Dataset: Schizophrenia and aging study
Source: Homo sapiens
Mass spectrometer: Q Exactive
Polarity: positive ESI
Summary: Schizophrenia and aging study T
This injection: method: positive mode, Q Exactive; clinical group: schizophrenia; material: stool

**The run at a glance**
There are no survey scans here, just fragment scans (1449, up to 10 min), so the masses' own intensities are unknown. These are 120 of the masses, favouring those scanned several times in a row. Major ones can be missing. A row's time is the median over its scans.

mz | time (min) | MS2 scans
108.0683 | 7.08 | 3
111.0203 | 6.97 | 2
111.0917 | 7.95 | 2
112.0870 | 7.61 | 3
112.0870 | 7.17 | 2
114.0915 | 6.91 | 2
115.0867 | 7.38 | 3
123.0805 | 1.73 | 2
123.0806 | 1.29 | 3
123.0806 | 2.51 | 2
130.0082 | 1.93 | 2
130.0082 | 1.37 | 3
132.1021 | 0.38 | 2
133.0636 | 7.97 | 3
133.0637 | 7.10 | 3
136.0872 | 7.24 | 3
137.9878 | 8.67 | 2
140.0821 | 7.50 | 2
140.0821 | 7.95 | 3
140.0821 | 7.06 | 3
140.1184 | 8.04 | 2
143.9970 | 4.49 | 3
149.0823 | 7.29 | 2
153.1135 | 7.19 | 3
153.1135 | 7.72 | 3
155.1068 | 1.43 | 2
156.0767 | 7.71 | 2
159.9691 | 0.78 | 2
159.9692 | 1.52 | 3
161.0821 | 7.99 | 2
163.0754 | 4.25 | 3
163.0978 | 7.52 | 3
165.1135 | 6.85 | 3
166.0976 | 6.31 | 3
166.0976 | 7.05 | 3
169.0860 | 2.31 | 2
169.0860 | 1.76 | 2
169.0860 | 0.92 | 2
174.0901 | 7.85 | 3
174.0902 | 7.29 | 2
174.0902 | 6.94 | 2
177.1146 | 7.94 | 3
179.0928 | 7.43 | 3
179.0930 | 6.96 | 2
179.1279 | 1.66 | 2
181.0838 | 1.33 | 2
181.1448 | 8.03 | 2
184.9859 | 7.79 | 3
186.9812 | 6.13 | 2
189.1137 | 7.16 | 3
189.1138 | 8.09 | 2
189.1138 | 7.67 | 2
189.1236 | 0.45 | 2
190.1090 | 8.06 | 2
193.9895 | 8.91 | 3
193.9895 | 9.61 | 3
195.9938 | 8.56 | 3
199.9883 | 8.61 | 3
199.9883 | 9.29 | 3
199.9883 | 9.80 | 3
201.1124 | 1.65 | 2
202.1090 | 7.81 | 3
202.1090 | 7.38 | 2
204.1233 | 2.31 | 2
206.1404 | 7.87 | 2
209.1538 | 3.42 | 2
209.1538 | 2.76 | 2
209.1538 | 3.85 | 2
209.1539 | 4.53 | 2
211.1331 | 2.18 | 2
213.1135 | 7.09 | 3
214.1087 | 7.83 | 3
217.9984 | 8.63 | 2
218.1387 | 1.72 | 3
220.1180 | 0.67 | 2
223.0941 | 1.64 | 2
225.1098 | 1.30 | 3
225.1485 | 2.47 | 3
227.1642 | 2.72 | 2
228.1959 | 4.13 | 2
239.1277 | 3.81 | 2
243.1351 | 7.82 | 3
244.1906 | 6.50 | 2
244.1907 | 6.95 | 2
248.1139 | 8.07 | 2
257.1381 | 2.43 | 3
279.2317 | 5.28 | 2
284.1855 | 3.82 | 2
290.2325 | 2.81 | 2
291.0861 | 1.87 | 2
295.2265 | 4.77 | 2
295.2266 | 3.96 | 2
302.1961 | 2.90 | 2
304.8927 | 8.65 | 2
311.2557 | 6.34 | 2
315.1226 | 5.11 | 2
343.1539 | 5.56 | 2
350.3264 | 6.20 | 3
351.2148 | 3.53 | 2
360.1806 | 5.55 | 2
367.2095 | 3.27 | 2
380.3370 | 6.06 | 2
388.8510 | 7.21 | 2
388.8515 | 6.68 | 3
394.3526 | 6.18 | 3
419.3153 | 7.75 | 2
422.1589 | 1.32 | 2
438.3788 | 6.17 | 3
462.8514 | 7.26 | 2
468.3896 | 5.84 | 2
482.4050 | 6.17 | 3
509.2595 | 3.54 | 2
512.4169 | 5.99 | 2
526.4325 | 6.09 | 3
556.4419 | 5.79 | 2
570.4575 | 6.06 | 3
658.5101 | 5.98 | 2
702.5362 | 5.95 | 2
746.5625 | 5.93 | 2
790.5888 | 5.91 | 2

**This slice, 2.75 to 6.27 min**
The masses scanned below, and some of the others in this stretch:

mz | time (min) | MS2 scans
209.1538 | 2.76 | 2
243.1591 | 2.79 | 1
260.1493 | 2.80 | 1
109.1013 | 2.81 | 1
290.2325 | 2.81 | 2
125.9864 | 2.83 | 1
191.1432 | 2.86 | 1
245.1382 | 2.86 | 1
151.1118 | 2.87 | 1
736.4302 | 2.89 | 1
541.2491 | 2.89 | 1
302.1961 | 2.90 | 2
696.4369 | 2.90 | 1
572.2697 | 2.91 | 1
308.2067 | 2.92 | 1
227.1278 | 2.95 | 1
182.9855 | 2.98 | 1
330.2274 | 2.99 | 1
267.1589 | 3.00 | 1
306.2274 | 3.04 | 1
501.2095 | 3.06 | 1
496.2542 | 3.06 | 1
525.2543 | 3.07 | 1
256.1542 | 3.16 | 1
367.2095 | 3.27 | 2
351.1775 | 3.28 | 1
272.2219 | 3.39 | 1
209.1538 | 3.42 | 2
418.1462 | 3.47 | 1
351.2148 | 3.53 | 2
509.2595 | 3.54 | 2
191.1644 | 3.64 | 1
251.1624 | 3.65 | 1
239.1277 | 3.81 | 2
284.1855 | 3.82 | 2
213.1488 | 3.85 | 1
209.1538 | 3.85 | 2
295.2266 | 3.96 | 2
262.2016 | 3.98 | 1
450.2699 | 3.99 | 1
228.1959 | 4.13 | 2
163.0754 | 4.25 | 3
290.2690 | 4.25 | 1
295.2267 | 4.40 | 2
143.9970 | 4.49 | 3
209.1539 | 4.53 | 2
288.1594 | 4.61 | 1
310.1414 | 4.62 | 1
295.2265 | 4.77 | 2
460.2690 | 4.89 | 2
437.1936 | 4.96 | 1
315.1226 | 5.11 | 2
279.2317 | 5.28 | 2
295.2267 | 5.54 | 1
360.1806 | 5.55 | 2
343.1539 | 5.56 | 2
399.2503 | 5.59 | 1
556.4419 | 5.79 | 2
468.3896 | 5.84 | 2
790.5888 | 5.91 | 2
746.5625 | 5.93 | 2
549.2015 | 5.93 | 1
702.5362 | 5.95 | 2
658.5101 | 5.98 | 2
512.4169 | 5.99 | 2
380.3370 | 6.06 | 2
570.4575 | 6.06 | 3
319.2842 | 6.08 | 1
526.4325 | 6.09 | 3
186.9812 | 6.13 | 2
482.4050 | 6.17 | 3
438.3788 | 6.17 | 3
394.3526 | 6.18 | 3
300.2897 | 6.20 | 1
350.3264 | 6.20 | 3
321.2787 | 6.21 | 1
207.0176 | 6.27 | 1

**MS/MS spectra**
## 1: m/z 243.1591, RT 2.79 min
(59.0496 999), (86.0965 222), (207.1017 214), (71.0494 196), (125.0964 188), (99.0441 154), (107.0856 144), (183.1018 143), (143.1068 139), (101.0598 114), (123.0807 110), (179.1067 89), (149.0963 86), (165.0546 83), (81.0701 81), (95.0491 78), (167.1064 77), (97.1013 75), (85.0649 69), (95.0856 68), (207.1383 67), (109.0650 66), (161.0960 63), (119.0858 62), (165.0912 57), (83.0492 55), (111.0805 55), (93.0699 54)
Low-mass fragments fit 125.0964 C8H13O+, 99.0441 C5H7O2+, 86.0965 C5H12N+, 71.0494 C4H7O+, 59.0496 C3H7O+. Often a marker: 86.0965 (leucine or isoleucine immonium); isomers are possible.

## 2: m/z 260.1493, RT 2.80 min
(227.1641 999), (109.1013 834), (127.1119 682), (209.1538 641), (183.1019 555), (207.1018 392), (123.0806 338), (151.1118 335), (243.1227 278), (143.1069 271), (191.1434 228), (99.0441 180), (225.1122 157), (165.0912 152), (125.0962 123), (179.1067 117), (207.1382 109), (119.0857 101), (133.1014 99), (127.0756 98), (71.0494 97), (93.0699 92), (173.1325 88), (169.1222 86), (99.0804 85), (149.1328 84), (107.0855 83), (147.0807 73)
Mass differences fit NH3 to 243.1227, H2O + NH3 to 225.1122. Ion C12H22NO5+, likely [M+NH4]+ of C12H18O5; structure open.

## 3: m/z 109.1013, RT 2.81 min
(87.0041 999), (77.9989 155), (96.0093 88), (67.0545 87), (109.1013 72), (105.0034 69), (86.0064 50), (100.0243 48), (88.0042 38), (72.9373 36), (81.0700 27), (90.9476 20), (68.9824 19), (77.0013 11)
The ion is C8H13+. Another ion of the same compound would help confirm this. Some main peaks are unassigned, so the spectrum may be mixed.

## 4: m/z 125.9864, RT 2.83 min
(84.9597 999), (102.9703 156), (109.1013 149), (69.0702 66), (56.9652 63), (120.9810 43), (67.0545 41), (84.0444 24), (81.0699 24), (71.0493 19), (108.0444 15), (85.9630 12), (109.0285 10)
Probably not a sample metabolite as such: calcium adduct ion, CaC3H4NO2+.

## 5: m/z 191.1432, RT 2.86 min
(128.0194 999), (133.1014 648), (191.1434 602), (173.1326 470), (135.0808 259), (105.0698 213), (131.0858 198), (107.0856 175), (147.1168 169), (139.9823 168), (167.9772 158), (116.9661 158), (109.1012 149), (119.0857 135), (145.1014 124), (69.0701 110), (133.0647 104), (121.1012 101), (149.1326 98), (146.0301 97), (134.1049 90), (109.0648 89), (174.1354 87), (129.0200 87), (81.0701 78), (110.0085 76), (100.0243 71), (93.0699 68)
Mass differences fit H2O to 173.1326, C2H6O to 145.1014, C4H8 to 135.0808. The ion is C13H19O+.

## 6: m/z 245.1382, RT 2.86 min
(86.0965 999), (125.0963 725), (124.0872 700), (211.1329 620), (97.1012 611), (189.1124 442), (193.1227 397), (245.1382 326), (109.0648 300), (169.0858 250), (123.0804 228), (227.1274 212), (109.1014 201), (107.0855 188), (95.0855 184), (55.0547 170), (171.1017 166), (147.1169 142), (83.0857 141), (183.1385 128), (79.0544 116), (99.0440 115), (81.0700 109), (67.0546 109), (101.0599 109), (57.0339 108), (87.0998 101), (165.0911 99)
Mass differences fit H2O to 227.1274, C6H10O5 to 83.0857. Low-mass fragments fit 125.0963 C8H13O+, 124.0872 C6H10N3+, 109.0648 C7H9O+, 97.1012 C7H13+, 86.0965 C5H12N+. Often a marker: 86.0965 (leucine or isoleucine immonium); isomers are possible.

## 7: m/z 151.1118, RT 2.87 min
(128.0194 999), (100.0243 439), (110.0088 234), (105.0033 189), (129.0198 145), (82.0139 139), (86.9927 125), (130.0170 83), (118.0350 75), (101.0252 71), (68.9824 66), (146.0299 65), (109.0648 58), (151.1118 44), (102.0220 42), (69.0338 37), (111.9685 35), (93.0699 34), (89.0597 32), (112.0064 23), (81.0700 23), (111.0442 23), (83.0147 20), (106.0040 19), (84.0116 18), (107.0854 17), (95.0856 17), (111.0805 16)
The ion is C10H15O+. Some main peaks are unassigned, so the spectrum may be mixed.

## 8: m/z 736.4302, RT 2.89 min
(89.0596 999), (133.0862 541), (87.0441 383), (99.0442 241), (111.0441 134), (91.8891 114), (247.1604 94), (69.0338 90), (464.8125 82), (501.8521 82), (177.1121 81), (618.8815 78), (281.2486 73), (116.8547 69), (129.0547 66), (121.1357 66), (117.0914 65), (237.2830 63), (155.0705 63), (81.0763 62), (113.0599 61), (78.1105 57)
Fragment formulas: 133.0862 C6H13O3+, 89.0596 C4H9O2+. Ion C32H66NO17+, likely [M+NH4]+ of C32H62O17; structure open.
Chance of each structure for C32H62O17 [M+NH4]+:
- OCCOCCOCCOCCOCCOCCOCCOC1COC2C(OCCOCCOCCOCCOCCOCCO)COC12 (in silico): 0.12
- something else: 0.88

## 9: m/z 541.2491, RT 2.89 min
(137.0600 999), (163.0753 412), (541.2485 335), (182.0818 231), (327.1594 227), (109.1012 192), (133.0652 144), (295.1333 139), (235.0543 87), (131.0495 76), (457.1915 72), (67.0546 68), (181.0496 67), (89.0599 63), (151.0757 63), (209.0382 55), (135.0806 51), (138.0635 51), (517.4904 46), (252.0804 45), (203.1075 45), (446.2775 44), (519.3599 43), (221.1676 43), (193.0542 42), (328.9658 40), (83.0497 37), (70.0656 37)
Low-mass fragments fit 151.0757 C9H11O2+, 137.0600 C8H9O2+, 109.1012 C8H13+, 89.0599 C4H9O2+, 67.0546 C5H7+.

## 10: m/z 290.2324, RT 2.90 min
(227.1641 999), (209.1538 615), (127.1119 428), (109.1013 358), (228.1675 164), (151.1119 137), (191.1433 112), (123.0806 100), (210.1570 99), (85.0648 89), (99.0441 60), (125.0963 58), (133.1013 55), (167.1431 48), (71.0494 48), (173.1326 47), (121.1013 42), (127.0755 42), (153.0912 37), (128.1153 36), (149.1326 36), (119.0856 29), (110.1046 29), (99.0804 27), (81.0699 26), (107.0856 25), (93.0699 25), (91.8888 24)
Ion C15H32NO4+, likely [M+NH4]+ of C15H28O4; structure open.

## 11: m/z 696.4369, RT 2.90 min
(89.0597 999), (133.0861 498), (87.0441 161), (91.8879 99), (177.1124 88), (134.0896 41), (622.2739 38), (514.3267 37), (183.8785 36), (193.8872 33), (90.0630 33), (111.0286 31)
[M+NH4]+ of C30H62O16, probably HO-PEG15-OH, OCCOCCOCCOCCOCCOCCOCCOCCOCCOCCOCCOCCOCCOCCOCCO.
Chance of each structure for C30H62O16 [M+NH4]+:
- HO-PEG15-OH, OCCOCCOCCOCCOCCOCCOCCOCCOCCOCCOCCOCCOCCOCCOCCO: 0.87
- something else: 0.13

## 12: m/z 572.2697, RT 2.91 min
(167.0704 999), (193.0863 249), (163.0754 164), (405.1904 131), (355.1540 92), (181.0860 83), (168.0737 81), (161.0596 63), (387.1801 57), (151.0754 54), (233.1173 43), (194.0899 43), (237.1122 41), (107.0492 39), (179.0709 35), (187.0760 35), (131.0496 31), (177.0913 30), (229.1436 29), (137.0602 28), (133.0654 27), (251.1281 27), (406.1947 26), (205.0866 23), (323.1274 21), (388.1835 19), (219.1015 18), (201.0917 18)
Tentatively Ssioriside, COc1cc(CC(CO)C(COC2OCC(O)C(O)C2O)Cc2cc(OC)c(O)c(OC)c2)cc(OC)c1O or a related isomer (C27H38O12, [M+NH4]+).

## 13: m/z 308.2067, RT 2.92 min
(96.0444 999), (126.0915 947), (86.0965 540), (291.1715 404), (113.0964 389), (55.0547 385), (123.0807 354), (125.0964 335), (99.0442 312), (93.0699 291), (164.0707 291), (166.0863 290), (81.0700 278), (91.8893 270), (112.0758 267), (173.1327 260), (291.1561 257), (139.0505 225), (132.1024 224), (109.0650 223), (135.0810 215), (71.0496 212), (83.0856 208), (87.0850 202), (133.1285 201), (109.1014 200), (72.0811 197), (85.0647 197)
Best ion formula, uncertain: C14H30NO6+.

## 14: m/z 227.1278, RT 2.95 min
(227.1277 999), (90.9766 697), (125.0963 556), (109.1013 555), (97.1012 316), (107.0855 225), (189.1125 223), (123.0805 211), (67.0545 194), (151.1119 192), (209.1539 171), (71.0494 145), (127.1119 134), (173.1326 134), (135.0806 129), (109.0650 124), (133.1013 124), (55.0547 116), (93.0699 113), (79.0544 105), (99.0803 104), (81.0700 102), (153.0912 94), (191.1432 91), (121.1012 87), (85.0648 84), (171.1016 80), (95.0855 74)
Mass differences fit C5H8O4 to 95.0855, C6H10O4 to 81.0700. The ion is C12H19O4+. Possibly formed in the source.

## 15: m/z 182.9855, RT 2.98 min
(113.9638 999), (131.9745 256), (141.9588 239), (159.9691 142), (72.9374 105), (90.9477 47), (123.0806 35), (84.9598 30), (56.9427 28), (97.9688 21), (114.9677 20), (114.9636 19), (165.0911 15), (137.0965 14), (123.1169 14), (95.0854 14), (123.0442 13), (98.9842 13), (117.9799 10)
Likely inorganic or metal-containing ion.

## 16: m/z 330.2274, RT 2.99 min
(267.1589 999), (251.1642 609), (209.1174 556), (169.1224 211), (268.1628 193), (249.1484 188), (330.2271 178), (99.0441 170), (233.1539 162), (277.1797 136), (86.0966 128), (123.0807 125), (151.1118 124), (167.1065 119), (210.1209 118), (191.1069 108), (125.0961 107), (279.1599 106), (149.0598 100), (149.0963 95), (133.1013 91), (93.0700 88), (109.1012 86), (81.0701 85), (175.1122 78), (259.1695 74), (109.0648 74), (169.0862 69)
Ion C17H32NO5+, likely [M+NH4]+ of C17H28O5; structure open.
Chance of each structure for C17H28O5 [M+NH4]+:
- Arteether, CCOC1OC2OC3(C)CCC4C(C)CCC(C1C)C24OO3: 0.22
- something else: 0.78

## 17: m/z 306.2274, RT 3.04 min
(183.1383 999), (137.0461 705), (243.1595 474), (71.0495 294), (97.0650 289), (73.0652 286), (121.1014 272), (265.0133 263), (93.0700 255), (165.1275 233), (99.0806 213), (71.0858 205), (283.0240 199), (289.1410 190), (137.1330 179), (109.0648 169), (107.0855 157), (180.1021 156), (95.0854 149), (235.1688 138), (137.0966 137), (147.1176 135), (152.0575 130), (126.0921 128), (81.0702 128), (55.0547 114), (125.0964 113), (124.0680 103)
Best ion formula, uncertain: C15H32NO5+. Another ion of the same compound would help confirm this.

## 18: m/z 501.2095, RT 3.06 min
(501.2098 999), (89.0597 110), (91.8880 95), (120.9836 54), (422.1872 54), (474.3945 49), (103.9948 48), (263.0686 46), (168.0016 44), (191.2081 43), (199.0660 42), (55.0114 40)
Best ion formula, uncertain: C25H34NaO9+. A better scan would help confirm this.

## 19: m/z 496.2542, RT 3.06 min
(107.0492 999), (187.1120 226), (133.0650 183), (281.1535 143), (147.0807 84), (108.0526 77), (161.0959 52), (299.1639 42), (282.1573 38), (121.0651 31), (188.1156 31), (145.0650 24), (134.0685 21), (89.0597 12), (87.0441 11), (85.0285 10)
Fragments: 187.1120 C13H15O+, 107.0492 C7H7O+. Tentatively OCC1OC(OC(CCc2ccc(O)cc2)CC(O)CCc2ccc(O)cc2)C(O)C(O)C1O or a related isomer (C25H34O9, [M+NH4]+).

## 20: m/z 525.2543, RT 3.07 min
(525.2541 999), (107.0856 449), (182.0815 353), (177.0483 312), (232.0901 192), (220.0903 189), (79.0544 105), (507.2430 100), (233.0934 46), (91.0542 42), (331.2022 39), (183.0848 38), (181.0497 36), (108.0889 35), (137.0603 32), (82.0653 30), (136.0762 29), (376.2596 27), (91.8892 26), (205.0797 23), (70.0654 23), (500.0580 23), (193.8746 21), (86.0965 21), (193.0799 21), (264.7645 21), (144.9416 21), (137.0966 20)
Best ion formula, uncertain: C28H37N4O4S+. A better scan would help confirm this.

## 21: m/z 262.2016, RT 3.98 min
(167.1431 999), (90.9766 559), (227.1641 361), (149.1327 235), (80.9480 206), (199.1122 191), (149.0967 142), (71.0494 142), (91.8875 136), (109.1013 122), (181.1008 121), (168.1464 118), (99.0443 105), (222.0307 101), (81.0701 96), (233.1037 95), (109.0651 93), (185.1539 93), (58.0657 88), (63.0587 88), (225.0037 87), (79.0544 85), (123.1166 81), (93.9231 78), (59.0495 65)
Mass differences fit H2O + NH3 to 227.1641. Assigned product ions: 227.1641 C13H23O3+, 167.1431 C11H19O+, 149.1327 C11H17+, 149.0967 C10H13O+, 109.1013 C8H13+, 71.0494 C4H7O+. Best ion formula, uncertain: C13H28NO4+.
Chance of each structure for C13H24O4 [M+NH4]+:
- 11-acetyloxyundecanoic acid, CC(=O)OCCCCCCCCCCC(=O)O: 0.14
- something else: 0.86

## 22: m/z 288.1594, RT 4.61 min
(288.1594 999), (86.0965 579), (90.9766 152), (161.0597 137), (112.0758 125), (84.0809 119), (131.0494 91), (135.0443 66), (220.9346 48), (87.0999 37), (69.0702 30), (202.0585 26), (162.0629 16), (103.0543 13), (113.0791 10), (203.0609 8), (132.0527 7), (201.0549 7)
Assigned ions: 161.0597 C10H9O2+, 135.0443 C8H7O2+, 131.0494 C9H7O+, 112.0758 C6H10NO+, 86.0965 C5H12N+, 84.0809 C5H10N+. Tentatively Piperanine, O=C(C=CCCc1ccc2c(c1)OCO2)N1CCCCC1 or a related isomer (C17H21NO3, [M+H]+).

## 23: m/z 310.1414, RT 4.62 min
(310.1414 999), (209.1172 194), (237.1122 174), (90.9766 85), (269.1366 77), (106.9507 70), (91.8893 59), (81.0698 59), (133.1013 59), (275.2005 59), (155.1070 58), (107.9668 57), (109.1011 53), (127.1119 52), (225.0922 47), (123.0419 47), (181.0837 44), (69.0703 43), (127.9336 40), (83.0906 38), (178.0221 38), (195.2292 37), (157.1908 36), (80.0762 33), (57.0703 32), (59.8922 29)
Appears at about the same time as scan 22, and together they fit one molecule, C17H21NO3, as [M+H]+ there and [M+Na]+ here. That would make the ion C17H21NNaO3+.

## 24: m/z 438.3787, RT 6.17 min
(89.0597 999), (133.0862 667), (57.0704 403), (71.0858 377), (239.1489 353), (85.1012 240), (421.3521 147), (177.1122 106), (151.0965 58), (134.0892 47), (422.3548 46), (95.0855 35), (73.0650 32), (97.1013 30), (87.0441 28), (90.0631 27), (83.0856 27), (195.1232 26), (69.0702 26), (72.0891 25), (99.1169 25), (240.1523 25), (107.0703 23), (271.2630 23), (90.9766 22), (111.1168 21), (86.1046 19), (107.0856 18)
Assigned product ions: 239.1489 C10H23O6+, 85.1012 C6H13+, 71.0858 C5H11+, 57.0704 C4H9+. Ion C23H52NO6+, likely [M+NH4]+ of C23H48O6; structure open.

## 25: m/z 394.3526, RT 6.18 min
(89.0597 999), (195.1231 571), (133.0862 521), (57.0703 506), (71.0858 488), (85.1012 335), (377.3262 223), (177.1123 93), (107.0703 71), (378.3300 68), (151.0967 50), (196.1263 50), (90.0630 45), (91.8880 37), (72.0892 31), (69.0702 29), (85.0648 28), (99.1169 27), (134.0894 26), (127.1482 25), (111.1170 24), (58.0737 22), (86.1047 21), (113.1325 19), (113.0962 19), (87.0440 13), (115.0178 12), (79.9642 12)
Ion C21H48NO5+, likely [M+NH4]+ of C21H44O5; structure open.

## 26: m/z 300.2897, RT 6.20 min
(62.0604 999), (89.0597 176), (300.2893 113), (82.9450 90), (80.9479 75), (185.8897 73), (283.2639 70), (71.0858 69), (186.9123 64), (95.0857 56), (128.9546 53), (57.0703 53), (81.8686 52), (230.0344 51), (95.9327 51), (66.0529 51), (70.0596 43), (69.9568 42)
NAE 16:0, C18H37NO2, [M+H]+; N-acylethanolamine by its class-specific fragments. Branching and the place of the chain on the backbone are not determined.

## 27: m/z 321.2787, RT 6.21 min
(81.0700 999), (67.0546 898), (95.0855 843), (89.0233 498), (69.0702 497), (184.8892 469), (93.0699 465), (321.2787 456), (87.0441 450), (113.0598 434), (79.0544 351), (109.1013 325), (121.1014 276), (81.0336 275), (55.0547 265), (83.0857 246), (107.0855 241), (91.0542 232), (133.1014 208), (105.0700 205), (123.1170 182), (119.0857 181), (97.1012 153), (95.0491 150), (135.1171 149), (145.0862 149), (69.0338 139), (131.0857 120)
The ion is C21H37O2+.

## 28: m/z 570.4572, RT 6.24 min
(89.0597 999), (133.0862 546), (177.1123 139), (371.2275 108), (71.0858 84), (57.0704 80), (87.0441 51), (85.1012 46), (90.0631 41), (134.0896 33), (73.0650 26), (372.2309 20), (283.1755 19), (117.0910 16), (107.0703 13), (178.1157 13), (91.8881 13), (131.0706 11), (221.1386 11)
Fragment formulas: 371.2275 C16H35O9+, 177.1123 C8H17O4+, 133.0862 C6H13O3+, 89.0597 C4H9O2+. Ion C29H64NO9+, likely [M+NH4]+ of C29H60O9; structure open. Likely class: Organooxygen compounds.
Chance of each structure for C29H60O9 [M+NH4]+:
- CCCCCCCCCCCC(C)OCCOCCOCCOCCOCCOCCOCCOCCO: 0.26
- CCCCCCCCCCCCCOCCOCCOCCOCCOCCOCCOCCOCCO: 0.14
- CCCCCCCCCCC(CC)OCCOCCOCCOCCOCCOCCOCCOCCO (in silico): 0.04
- CCCCCCC(CCCCCC)OCCOCCOCCOCCOCCOCCOCCOCCO (in silico): 0.03
- something else: 0.53

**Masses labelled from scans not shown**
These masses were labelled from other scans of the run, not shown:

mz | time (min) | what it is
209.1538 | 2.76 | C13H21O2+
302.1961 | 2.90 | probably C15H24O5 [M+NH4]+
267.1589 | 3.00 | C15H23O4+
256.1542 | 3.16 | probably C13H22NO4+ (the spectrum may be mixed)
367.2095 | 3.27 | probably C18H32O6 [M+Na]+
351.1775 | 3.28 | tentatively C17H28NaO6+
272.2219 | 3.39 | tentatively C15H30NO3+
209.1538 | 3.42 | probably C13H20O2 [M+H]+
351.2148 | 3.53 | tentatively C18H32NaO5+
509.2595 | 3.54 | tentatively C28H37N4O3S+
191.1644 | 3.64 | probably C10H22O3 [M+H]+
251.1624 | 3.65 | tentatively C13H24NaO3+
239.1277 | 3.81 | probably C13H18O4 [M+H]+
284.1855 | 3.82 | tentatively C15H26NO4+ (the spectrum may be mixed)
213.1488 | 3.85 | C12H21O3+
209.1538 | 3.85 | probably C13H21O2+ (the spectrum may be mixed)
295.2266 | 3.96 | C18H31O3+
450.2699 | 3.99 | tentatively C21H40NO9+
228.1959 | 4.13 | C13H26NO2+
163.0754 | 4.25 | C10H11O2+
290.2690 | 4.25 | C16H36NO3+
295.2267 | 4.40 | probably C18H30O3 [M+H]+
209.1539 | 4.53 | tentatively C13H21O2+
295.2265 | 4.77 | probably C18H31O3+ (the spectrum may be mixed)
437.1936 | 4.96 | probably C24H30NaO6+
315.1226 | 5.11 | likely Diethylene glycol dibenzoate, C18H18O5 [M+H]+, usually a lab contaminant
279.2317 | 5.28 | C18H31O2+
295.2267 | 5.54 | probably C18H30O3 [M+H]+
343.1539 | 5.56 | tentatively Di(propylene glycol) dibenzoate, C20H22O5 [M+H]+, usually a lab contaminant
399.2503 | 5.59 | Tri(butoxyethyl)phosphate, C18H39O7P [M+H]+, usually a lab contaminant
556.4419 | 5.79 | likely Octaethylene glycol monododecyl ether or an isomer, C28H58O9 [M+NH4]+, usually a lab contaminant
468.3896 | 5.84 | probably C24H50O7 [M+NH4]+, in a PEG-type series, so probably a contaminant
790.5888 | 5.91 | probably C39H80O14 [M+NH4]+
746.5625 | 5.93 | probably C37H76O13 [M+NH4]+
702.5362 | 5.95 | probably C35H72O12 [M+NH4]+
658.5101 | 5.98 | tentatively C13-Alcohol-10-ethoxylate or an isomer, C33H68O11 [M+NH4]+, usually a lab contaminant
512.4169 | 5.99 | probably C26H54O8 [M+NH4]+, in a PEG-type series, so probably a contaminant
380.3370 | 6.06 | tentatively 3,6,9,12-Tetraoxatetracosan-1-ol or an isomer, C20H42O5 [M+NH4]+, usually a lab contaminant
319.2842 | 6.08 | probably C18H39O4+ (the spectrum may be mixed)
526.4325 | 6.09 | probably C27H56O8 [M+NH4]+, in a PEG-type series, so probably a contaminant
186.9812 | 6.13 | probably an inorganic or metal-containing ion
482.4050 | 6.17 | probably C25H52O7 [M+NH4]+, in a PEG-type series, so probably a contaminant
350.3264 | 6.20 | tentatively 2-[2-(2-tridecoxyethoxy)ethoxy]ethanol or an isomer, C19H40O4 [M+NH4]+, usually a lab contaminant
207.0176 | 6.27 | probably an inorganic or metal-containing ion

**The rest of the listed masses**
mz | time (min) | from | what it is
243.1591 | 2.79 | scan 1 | no label
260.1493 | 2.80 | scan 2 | probably C12H18O5 [M+NH4]+
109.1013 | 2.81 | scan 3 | probably C8H13+ (the spectrum may be mixed)
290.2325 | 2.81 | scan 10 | probably C15H28O4 [M+NH4]+
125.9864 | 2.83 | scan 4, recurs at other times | probably a calcium adduct ion (perhaps background, or a peak's tail)
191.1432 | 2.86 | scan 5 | C13H19O+
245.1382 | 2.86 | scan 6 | no label
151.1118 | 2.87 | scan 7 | probably C10H15O+ (the spectrum may be mixed)
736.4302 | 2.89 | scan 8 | probably C32H62O17 [M+NH4]+, in a PEG-type series, so probably a contaminant
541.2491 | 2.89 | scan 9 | no label
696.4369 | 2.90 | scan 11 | likely HO-PEG15-OH, C30H62O16 [M+NH4]+, usually a lab contaminant
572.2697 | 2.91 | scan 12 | tentatively Ssioriside or an isomer, C27H38O12 [M+NH4]+
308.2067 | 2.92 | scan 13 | tentatively C14H30NO6+
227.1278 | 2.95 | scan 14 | C12H19O4+
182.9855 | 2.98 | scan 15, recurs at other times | probably an inorganic or metal-containing ion (perhaps background, or a peak's tail)
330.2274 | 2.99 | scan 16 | probably C17H28O5 [M+NH4]+
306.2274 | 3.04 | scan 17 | tentatively C15H32NO5+
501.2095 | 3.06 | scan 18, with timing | probably [M+Na]+ of the molecule that gives 496.2542 (C25H34O9)
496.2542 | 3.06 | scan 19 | tentatively OCC1OC(OC(CCc2ccc(O)cc2)CC(O)CCc2ccc(O)cc2)C(O)C(O)C1O or an isomer, C25H34O9 [M+NH4]+
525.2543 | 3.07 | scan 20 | tentatively C28H37N4O4S+
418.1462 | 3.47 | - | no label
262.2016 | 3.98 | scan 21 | tentatively C13H28NO4+
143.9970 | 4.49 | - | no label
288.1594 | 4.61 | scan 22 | tentatively Piperanine or an isomer, C17H21NO3 [M+H]+
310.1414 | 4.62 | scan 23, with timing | probably [M+Na]+ of the molecule that gives 288.1594 (tentatively Piperanine or an isomer)
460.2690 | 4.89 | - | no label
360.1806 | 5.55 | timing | probably [M+NH4]+ of the molecule that gives 343.1539 (tentatively Di(propylene glycol) dibenzoate), usually a lab contaminant
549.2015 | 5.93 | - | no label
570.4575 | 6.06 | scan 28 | probably C29H60O9 [M+NH4]+, in a PEG-type series, so probably a contaminant
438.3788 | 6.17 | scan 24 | probably C23H48O6 [M+NH4]+, in a PEG-type series, so probably a contaminant
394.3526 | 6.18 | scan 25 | probably C21H44O5 [M+NH4]+, in a PEG-type series, so probably a contaminant
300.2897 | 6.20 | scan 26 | NAE 16:0, C18H37NO2 [M+H]+
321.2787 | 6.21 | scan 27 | C21H37O2+

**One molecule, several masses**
- At 3.06 min, 2 masses probably come from one molecule, tentatively OCC1OC(OC(CCc2ccc(O)cc2)CC(O)CCc2ccc(O)cc2)C(O)C(O)C1O or an isomer (C25H34O9): 496.2542 [M+NH4]+ and 501.2095 [M+Na]+.
- At 4.61 min, 2 masses probably come from one molecule, tentatively Piperanine or an isomer (C17H21NO3): 288.1594 [M+H]+ and 310.1414 [M+Na]+.
- At 5.56 min, 2 masses probably come from one molecule, tentatively Di(propylene glycol) dibenzoate (C20H22O5), usually a lab contaminant: 343.1539 [M+H]+ and 360.1806 [M+NH4]+.